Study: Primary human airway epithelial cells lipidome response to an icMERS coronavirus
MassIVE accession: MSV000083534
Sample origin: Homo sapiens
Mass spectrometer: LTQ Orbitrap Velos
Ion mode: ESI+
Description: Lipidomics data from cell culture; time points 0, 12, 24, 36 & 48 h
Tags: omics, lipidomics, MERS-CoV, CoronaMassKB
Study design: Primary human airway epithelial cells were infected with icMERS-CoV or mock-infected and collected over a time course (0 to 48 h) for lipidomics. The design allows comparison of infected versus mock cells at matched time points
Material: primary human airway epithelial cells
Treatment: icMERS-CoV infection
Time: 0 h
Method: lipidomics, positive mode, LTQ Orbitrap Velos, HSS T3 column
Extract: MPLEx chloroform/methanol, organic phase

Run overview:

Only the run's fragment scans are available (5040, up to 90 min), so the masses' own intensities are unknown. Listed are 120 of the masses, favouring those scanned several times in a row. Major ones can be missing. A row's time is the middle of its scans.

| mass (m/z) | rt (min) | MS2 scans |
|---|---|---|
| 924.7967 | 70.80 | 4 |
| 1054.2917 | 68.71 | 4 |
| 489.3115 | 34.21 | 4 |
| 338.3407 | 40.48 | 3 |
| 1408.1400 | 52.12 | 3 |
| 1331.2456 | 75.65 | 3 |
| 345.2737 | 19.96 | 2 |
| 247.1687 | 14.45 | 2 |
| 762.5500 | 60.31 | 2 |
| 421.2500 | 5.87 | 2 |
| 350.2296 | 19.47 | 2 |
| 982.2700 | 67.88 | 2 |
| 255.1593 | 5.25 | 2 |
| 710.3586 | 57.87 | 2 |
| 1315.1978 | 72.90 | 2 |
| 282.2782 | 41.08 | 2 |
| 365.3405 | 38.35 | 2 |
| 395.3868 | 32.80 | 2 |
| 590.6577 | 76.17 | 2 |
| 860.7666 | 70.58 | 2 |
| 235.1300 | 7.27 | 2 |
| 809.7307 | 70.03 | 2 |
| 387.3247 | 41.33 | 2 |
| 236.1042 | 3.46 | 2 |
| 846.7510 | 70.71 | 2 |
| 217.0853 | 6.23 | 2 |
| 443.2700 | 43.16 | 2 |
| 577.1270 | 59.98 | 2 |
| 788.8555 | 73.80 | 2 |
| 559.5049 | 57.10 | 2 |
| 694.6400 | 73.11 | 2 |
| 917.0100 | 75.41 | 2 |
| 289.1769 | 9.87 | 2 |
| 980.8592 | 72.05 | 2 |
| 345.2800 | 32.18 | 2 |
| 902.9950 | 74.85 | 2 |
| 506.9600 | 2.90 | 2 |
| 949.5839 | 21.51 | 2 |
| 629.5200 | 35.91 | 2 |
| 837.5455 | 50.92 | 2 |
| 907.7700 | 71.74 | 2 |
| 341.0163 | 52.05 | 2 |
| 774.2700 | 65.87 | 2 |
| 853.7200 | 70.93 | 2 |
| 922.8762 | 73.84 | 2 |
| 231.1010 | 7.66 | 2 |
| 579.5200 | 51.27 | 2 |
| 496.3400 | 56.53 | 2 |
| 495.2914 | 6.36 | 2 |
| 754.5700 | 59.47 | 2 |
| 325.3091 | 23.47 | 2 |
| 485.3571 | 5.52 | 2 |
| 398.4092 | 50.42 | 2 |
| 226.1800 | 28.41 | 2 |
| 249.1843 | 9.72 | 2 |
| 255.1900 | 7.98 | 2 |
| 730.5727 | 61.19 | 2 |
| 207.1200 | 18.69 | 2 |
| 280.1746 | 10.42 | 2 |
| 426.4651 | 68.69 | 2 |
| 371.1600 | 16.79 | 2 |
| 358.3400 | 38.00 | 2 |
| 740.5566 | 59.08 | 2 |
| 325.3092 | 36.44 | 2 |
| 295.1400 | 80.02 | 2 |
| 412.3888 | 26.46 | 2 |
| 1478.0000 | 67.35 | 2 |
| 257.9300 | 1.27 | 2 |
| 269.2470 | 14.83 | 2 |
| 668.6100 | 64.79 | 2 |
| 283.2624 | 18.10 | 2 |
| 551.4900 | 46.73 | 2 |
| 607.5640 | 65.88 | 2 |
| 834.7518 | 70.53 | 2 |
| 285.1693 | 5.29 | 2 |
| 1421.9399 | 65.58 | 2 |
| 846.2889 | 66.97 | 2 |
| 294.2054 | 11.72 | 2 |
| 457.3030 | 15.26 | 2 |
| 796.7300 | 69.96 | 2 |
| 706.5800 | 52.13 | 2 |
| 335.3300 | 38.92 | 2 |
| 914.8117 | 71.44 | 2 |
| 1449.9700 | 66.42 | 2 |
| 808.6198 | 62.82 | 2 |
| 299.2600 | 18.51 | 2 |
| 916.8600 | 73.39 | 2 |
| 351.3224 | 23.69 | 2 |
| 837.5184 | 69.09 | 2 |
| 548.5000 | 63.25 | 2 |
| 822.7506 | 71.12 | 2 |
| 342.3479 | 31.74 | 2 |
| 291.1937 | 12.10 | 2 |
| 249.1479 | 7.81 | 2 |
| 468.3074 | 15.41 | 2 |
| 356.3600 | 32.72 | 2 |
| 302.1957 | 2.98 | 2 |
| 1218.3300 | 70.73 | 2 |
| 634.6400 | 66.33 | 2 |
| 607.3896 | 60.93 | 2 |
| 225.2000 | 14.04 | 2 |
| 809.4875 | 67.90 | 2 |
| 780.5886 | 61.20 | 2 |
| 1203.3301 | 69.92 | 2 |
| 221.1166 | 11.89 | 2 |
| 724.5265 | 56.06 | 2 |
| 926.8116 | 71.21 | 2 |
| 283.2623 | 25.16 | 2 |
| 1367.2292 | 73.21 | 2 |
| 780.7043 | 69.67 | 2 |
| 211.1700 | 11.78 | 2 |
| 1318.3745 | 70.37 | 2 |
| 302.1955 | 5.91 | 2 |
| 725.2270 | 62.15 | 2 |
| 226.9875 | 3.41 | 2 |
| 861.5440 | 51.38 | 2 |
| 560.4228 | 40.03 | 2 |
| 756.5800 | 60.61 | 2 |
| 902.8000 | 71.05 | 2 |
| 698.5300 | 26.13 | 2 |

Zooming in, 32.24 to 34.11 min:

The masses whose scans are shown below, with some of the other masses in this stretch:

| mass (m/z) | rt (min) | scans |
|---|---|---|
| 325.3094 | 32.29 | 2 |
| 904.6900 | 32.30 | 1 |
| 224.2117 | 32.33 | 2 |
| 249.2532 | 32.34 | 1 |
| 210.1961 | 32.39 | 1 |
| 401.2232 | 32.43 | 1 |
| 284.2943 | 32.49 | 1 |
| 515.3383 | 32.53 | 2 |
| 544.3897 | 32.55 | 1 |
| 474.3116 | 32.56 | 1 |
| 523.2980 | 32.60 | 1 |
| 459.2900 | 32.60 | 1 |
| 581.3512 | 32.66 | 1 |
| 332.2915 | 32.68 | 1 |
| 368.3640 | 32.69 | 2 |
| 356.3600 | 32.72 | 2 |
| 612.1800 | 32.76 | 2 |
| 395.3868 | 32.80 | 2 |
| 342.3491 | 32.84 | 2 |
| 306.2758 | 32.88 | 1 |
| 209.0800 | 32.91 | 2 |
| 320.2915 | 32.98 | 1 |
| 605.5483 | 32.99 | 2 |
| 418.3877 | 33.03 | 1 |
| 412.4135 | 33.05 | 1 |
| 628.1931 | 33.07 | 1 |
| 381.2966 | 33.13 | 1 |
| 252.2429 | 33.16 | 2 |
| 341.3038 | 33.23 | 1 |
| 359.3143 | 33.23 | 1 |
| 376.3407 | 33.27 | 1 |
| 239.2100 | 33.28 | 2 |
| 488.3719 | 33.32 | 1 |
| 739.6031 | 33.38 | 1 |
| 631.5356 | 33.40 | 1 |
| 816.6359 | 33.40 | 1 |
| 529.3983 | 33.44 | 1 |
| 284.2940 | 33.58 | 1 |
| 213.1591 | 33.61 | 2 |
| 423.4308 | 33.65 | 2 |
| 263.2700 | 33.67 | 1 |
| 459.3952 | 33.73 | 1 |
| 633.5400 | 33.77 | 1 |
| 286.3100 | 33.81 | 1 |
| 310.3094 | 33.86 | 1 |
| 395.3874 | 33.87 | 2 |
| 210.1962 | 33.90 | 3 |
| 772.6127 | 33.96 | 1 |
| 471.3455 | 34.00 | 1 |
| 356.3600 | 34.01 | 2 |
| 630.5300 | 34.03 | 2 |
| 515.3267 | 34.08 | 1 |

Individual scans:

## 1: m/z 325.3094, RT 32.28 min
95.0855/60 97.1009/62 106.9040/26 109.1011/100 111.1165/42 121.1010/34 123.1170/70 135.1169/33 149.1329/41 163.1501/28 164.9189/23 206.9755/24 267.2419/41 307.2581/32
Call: The ion is C21H41O2+.
Fragment ions: 149.1329 C11H17+; 135.1169 C10H15+; 123.1170 C9H15+; 121.1010 C9H13+; 111.1165 C8H15+; 109.1011 C8H13+; 97.1009 C7H13+; 95.0855 C7H11+

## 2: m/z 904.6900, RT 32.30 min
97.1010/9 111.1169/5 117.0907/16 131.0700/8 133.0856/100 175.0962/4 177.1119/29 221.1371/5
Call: [M+NH4]+ of C46H94O15; a weak lead is CCCCCCCCCCCCCCCCCCOCCOCCOCCOCCOCCOCCOCCOCCOCCOCCOCCOCCOCCOCCO or something close to it.
Fragment ions: 221.1371 C10H21O5+; 177.1119 C8H17O4+; 175.0962 C8H15O4+; 133.0856 C6H13O3+; 131.0700 C6H11O3+; 117.0907 C6H13O2+; 111.1169 C8H15+; 97.1010 C7H13+
Possible structures for C46H94O15 [M+NH4]+ (probability): CCCCCCCCCCCCCCCCCCOCCOCCOCCOCCOCCOCCOCCOCCOCCOCCOCCOCCOCCOCCO, p=0.36; other, p=0.64

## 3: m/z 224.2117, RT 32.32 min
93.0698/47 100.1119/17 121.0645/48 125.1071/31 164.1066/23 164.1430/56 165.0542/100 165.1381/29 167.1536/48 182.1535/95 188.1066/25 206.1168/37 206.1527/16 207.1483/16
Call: Best ion formula, uncertain: C13H26N3+. The call may need more than this one scan.

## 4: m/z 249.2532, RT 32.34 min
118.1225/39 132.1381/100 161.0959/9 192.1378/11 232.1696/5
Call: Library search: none. No confident formula. Small ions: 132.1381 C7H18NO+, 118.1225 C6H16NO+.

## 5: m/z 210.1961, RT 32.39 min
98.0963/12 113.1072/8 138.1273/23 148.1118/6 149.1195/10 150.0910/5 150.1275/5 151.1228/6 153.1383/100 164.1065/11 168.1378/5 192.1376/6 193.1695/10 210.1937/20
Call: C12H24N3+; most likely C12H23N3 as [M+H]+. No structure assigned.
Fragment ions: 210.1937 C12H24N3+ precursor; 193.1695 C12H21N2+ (loss of NH3); 153.1383 C9H17N2+ (loss of C3H7N); 151.1228 C9H15N2+ (loss of C3H9N); 150.1275 C10H16N+ (loss of C2H8N2); 149.1195 C10H15N+•; 138.1273 C9H16N+ (loss of C3H8N2); 113.1072 C6H13N2+ (loss of C6H11N); 98.0963 C6H12N+

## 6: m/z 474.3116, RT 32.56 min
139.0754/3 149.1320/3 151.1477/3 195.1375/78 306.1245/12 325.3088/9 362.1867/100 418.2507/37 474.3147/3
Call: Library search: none. Ranked ion formulas (unconfirmed): C28H45NO3P+, score 0.18. Losses from the precursor: C4H8 to 418.2507.

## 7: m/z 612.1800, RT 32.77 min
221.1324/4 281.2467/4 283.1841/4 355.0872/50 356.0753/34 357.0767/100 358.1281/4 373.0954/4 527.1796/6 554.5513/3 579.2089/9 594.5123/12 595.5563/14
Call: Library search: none. Ranked ion formulas (unconfirmed): C29H30N3O12+, score 0.09.

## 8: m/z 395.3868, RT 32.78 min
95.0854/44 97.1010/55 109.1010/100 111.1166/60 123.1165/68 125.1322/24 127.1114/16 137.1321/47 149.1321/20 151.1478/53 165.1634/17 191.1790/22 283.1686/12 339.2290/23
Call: C26H51O2+; most likely C26H50O2 as [M+H]+. No structure assigned.
Fragment ions: 191.1790 C14H23+; 165.1634 C12H21+; 151.1478 C11H19+; 149.1321 C11H17+; 137.1321 C10H17+; 127.1114 C8H15O+; 125.1322 C9H17+; 123.1165 C9H15+; 111.1166 C8H15+; 109.1010 C8H13+; 97.1010 C7H13+; 95.0854 C7H11+

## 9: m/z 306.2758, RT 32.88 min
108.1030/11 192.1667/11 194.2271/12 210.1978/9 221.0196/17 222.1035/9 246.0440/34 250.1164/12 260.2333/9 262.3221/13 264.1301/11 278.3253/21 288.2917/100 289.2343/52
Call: Best ion formula, uncertain: C18H37NNaO+. Another ion of the same compound would help confirm this. Some main peaks are unassigned, so the spectrum may be mixed.

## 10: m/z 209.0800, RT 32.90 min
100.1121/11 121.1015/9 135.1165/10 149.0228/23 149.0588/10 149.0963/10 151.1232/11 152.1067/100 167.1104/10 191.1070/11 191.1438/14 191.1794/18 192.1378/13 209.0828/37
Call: Best ion formula, uncertain: C11H13O4+.

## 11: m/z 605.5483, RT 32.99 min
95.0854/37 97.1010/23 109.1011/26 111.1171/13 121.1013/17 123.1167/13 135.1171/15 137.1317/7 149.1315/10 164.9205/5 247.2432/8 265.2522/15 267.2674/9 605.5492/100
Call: C39H73O4+; most likely C39H74O5 as [M+H-H2O]+. No structure assigned.
Fragment ions: 605.5492 C39H73O4+ precursor; 267.2674 C18H35O+; 265.2522 C18H33O+; 149.1315 C11H17+; 137.1317 C10H17+; 135.1171 C10H15+; 123.1167 C9H15+; 121.1013 C9H13+; 111.1171 C8H15+; 109.1011 C8H13+; 97.1010 C7H13+; 95.0854 C7H11+

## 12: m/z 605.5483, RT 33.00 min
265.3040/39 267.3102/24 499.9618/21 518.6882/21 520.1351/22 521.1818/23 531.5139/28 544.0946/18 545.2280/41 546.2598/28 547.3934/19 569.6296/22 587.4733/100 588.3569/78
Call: The ion is C39H73O4+. This scan alone may not settle the call. Some main peaks are unassigned, so the spectrum may be mixed.

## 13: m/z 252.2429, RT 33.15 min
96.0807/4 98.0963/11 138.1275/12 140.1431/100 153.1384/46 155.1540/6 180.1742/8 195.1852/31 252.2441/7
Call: C15H30N3+; most likely C15H29N3 as [M+H]+. No structure assigned.
Fragment ions: 252.2441 C15H30N3+ precursor; 195.1852 C12H23N2+ (loss of C3H7N); 180.1742 C12H22N+ (loss of C3H8N2); 155.1540 C9H19N2+ (loss of C6H11N); 153.1384 C9H17N2+ (loss of C6H13N); 140.1431 C9H18N+; 138.1275 C9H16N+; 98.0963 C6H12N+

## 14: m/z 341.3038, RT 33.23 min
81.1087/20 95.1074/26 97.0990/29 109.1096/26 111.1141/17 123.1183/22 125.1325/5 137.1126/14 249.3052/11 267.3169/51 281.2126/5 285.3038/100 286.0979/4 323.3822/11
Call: Best ion formula, uncertain: C21H41O3+. Another ion of the same compound would help confirm this. Some main peaks are unassigned, so the spectrum may be mixed.

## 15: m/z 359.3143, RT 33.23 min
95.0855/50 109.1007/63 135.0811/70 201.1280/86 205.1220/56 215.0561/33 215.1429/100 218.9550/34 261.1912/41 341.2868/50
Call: Best ion formula, uncertain: C21H43O4+.

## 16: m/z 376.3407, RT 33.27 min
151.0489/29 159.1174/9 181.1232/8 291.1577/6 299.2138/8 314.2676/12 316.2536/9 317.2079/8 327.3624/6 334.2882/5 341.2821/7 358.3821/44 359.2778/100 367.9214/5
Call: Best ion formula, uncertain: C21H46NO4+. Another ion of the same compound would help confirm this. Some main peaks are unassigned, so the spectrum may be mixed.

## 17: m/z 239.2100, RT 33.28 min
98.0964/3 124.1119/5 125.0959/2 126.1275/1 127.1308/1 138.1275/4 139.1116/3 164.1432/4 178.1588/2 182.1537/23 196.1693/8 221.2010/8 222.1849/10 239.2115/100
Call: The ion is C14H27N2O+.
Fragment ions: 239.2115 C14H27N2O+ precursor; 222.1849 C14H24NO+ (loss of NH3); 221.2010 C14H25N2+ (loss of H2O); 196.1693 C12H22NO+ (loss of C2H5N); 182.1537 C11H20NO+ (loss of C3H7N); 178.1588 C12H20N+ (loss of C2H7NO); 164.1432 C11H18N+ (loss of C3H9NO); 139.1116 C9H15O+; 138.1275 C9H16N+; 126.1275 C8H16N+; 125.0959 C8H13O+; 124.1119 C8H14N+; 98.0964 C6H12N+

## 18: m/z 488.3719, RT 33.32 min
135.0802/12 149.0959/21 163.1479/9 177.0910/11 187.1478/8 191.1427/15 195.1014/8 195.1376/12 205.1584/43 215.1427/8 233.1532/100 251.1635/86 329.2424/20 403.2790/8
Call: C30H50NO4+; most likely C30H46O4 as [M+NH4]+. No structure assigned.
Fragment ions: 251.1635 C15H23O3+; 233.1532 C15H21O2+; 215.1427 C15H19O+; 205.1584 C14H21O+; 195.1376 C12H19O2+; 195.1014 C11H15O3+; 191.1427 C13H19O+; 187.1478 C14H19+; 177.0910 C11H13O2+; 163.1479 C12H19+; 149.0959 C10H13O+; 135.0802 C9H11O+

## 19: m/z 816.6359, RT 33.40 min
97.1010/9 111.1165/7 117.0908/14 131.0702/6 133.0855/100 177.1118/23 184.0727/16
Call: C42H90NO13+; most likely C42H86O13 as [M+NH4]+. No structure assigned. Likely class: Organooxygen compounds.
Fragment ions: 177.1118 C8H17O4+; 133.0855 C6H13O3+; 131.0702 C6H11O3+; 117.0908 C6H13O2+; 111.1165 C8H15+; 97.1010 C7H13+
Possible structures for C42H86O13 [M+NH4]+ (probability): CCCCCCCCCCCCCCCCCCOCCOCCOCCOCCOCCOCCOCCOCCOCCOCCOCCOCCO, p=0.49; other, p=0.51

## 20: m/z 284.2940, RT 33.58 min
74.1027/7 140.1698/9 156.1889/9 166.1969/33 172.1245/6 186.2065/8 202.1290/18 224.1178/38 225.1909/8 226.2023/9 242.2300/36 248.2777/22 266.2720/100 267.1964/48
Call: Best ion formula, uncertain: C18H38NO+. Some main peaks are unassigned, so the spectrum may be mixed.

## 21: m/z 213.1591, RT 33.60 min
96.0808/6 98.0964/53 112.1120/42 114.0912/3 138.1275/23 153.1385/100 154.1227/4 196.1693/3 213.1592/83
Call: The ion is C11H21N2O2+.
Fragment ions: 213.1592 C11H21N2O2+ precursor; 153.1385 C9H17N2+ (loss of C2H4O2); 138.1275 C9H16N+ (loss of C2H5NO2); 112.1120 C7H14N+; 98.0964 C6H12N+; 96.0808 C6H10N+

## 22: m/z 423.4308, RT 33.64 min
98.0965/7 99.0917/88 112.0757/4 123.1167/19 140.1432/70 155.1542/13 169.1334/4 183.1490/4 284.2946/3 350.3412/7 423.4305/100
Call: [M+H]+ of C27H54N2O; a weak lead is N-(2,2,6,6-tetramethylpiperidin-4-yl)octadecanamide, CCCCCCCCCCCCCCCCCC(=O)NC1CC(C)(C)NC(C)(C)C1 or something close to it.
Fragment ions: 423.4305 C27H55N2O+ precursor; 350.3412 C23H44NO+ (loss of C4H11N); 183.1490 C10H19N2O+; 169.1334 C9H17N2O+; 155.1542 C9H19N2+; 140.1432 C9H18N+; 123.1167 C9H15+; 112.0757 C6H10NO+; 99.0917 C5H11N2+; 98.0965 C6H12N+

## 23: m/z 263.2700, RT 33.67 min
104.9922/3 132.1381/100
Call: Best ion formula, uncertain: C14H35N2O2+.
Fragment ions: 132.1381 C7H18NO+

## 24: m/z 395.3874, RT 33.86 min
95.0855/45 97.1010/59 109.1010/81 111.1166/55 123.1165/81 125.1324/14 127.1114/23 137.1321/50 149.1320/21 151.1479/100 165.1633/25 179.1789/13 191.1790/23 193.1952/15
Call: C26H51O2+; most likely C26H50O2 as [M+H]+. No structure assigned.
Fragment ions: 193.1952 C14H25+; 191.1790 C14H23+; 179.1789 C13H23+; 165.1633 C12H21+; 151.1479 C11H19+; 149.1320 C11H17+; 137.1321 C10H17+; 127.1114 C8H15O+; 125.1324 C9H17+; 123.1165 C9H15+; 111.1166 C8H15+; 109.1010 C8H13+; 97.1010 C7H13+; 95.0855 C7H11+

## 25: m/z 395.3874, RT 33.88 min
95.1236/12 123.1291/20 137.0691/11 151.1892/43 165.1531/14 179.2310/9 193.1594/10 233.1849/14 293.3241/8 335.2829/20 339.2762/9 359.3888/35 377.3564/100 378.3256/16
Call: The ion is C26H51O2+. This scan alone may not settle the call. Some main peaks are unassigned, so the spectrum may be mixed.

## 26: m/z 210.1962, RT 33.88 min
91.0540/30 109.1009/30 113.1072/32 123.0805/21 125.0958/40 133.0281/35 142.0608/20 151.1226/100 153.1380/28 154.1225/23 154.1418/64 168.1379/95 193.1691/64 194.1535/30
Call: The ion is C12H24N3+. This scan alone may not settle the call.

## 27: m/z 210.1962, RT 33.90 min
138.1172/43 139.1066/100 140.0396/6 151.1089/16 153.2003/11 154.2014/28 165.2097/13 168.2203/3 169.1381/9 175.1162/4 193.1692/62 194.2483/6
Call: The ion is C12H24N3+. This scan alone may not settle the call. Some main peaks are unassigned, so the spectrum may be mixed.

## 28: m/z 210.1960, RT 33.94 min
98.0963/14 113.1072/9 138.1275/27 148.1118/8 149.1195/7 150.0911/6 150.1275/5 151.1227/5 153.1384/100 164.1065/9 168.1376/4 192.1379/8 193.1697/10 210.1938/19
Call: C12H24N3+; most likely C12H23N3 as [M+H]+. No structure assigned.
Fragment ions: 210.1938 C12H24N3+ precursor; 193.1697 C12H21N2+ (loss of NH3); 153.1384 C9H17N2+ (loss of C3H7N); 151.1227 C9H15N2+ (loss of C3H9N); 150.1275 C10H16N+ (loss of C2H8N2); 138.1275 C9H16N+ (loss of C3H8N2); 113.1072 C6H13N2+ (loss of C6H11N); 98.0963 C6H12N+

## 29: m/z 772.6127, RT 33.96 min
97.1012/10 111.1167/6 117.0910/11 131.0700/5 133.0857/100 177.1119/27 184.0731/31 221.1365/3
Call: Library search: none. No confident formula. Small ions: 133.0857 C6H13O3+, 131.0700 C6H11O3+, 117.0910 C6H13O2+, 111.1167 C8H15+, 97.1012 C7H13+.

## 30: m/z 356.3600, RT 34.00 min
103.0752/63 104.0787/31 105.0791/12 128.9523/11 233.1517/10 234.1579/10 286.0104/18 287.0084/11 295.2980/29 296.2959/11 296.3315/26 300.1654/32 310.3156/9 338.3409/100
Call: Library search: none. No confident formula. Small ions: 103.0752 C5H11O2+.

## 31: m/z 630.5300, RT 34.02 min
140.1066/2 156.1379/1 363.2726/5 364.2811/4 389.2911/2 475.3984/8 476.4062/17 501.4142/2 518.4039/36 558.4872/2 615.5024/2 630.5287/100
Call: Likely inorganic or metal-containing ion. This scan alone may not settle the call.

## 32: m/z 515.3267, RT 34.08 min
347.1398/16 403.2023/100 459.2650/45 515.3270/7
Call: C31H48O4P+; most likely C31H47O4P as [M+H]+. No structure assigned.
Fragment ions: 515.3270 C31H48O4P+ precursor; 459.2650 C27H40O4P+ (loss of C4H8); 403.2023 C23H32O4P+; 347.1398 C19H24O4P+

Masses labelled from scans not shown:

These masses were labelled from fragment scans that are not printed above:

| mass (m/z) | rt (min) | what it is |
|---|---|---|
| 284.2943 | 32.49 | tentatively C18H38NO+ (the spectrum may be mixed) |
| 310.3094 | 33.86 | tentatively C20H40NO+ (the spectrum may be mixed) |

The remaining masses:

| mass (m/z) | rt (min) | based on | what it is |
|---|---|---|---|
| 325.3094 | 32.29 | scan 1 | C21H41O2+ |
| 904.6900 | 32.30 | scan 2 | tentatively CCCCCCCCCCCCCCCCCCOCCOCCOCCOCCOCCOCCOCCOCCOCCOCCOCCOCCOCCOCCO or an isomer, C46H94O15 [M+NH4]+, usually a lab contaminant |
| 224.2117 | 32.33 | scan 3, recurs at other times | tentatively C13H26N3+ (perhaps background, or a peak's tail) |
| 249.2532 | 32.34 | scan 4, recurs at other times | unlabelled (perhaps background, or a peak's tail) |
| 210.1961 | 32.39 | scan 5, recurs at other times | probably C12H23N3 [M+H]+ (perhaps background, or a peak's tail) |
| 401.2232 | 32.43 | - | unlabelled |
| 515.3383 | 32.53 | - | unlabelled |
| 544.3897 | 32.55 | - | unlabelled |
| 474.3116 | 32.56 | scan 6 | unlabelled |
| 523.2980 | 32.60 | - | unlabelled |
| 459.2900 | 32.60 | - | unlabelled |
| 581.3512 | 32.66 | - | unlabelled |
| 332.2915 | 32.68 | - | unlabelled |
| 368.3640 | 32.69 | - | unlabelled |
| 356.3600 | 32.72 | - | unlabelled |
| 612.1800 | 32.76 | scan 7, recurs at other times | unlabelled (perhaps background, or a peak's tail) |
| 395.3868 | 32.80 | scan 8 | probably C26H50O2 [M+H]+ |
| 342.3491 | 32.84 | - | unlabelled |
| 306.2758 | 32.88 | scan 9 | tentatively C18H37NNaO+ (the spectrum may be mixed) |
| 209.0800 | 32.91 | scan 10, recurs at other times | tentatively C11H13O4+ (perhaps background, or a peak's tail) |
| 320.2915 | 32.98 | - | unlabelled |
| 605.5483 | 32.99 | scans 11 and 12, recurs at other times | probably C39H74O5 [M+H-H2O]+ (perhaps background, or a peak's tail) |
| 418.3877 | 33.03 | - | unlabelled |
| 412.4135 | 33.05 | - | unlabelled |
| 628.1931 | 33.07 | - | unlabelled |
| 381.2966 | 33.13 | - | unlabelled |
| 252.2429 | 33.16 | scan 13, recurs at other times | probably C15H29N3 [M+H]+ (perhaps background, or a peak's tail) |
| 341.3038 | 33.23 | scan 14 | tentatively C21H41O3+ (the spectrum may be mixed) |
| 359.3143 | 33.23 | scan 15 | tentatively C21H43O4+ |
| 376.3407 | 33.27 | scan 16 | tentatively C21H46NO4+ (the spectrum may be mixed) |
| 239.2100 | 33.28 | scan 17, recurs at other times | C14H27N2O+ (perhaps background, or a peak's tail) |
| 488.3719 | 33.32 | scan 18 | probably C30H46O4 [M+NH4]+ |
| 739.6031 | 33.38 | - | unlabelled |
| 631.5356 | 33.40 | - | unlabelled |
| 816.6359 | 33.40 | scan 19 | probably C42H86O13 [M+NH4]+ |
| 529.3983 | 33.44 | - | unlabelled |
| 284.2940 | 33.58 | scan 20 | tentatively C18H38NO+ (the spectrum may be mixed) |
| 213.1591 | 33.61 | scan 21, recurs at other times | C11H21N2O2+ (perhaps background, or a peak's tail) |
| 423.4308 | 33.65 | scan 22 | tentatively N-(2,2,6,6-tetramethylpiperidin-4-yl)octadecanamide or an isomer, C27H54N2O [M+H]+, usually a lab contaminant |
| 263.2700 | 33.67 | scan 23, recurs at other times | tentatively C14H35N2O2+ (perhaps background, or a peak's tail) |
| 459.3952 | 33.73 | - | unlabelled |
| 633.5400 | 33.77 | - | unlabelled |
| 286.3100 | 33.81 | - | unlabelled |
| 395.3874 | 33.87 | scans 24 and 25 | probably C26H50O2 [M+H]+ |
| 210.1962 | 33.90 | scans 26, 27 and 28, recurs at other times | probably C12H23N3 [M+H]+ (perhaps background, or a peak's tail) |
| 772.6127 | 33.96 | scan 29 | unlabelled |
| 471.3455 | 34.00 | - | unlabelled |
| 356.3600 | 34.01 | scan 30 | unlabelled |
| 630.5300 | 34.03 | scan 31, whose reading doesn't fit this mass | unlabelled |
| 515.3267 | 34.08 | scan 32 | probably C31H47O4P [M+H]+ |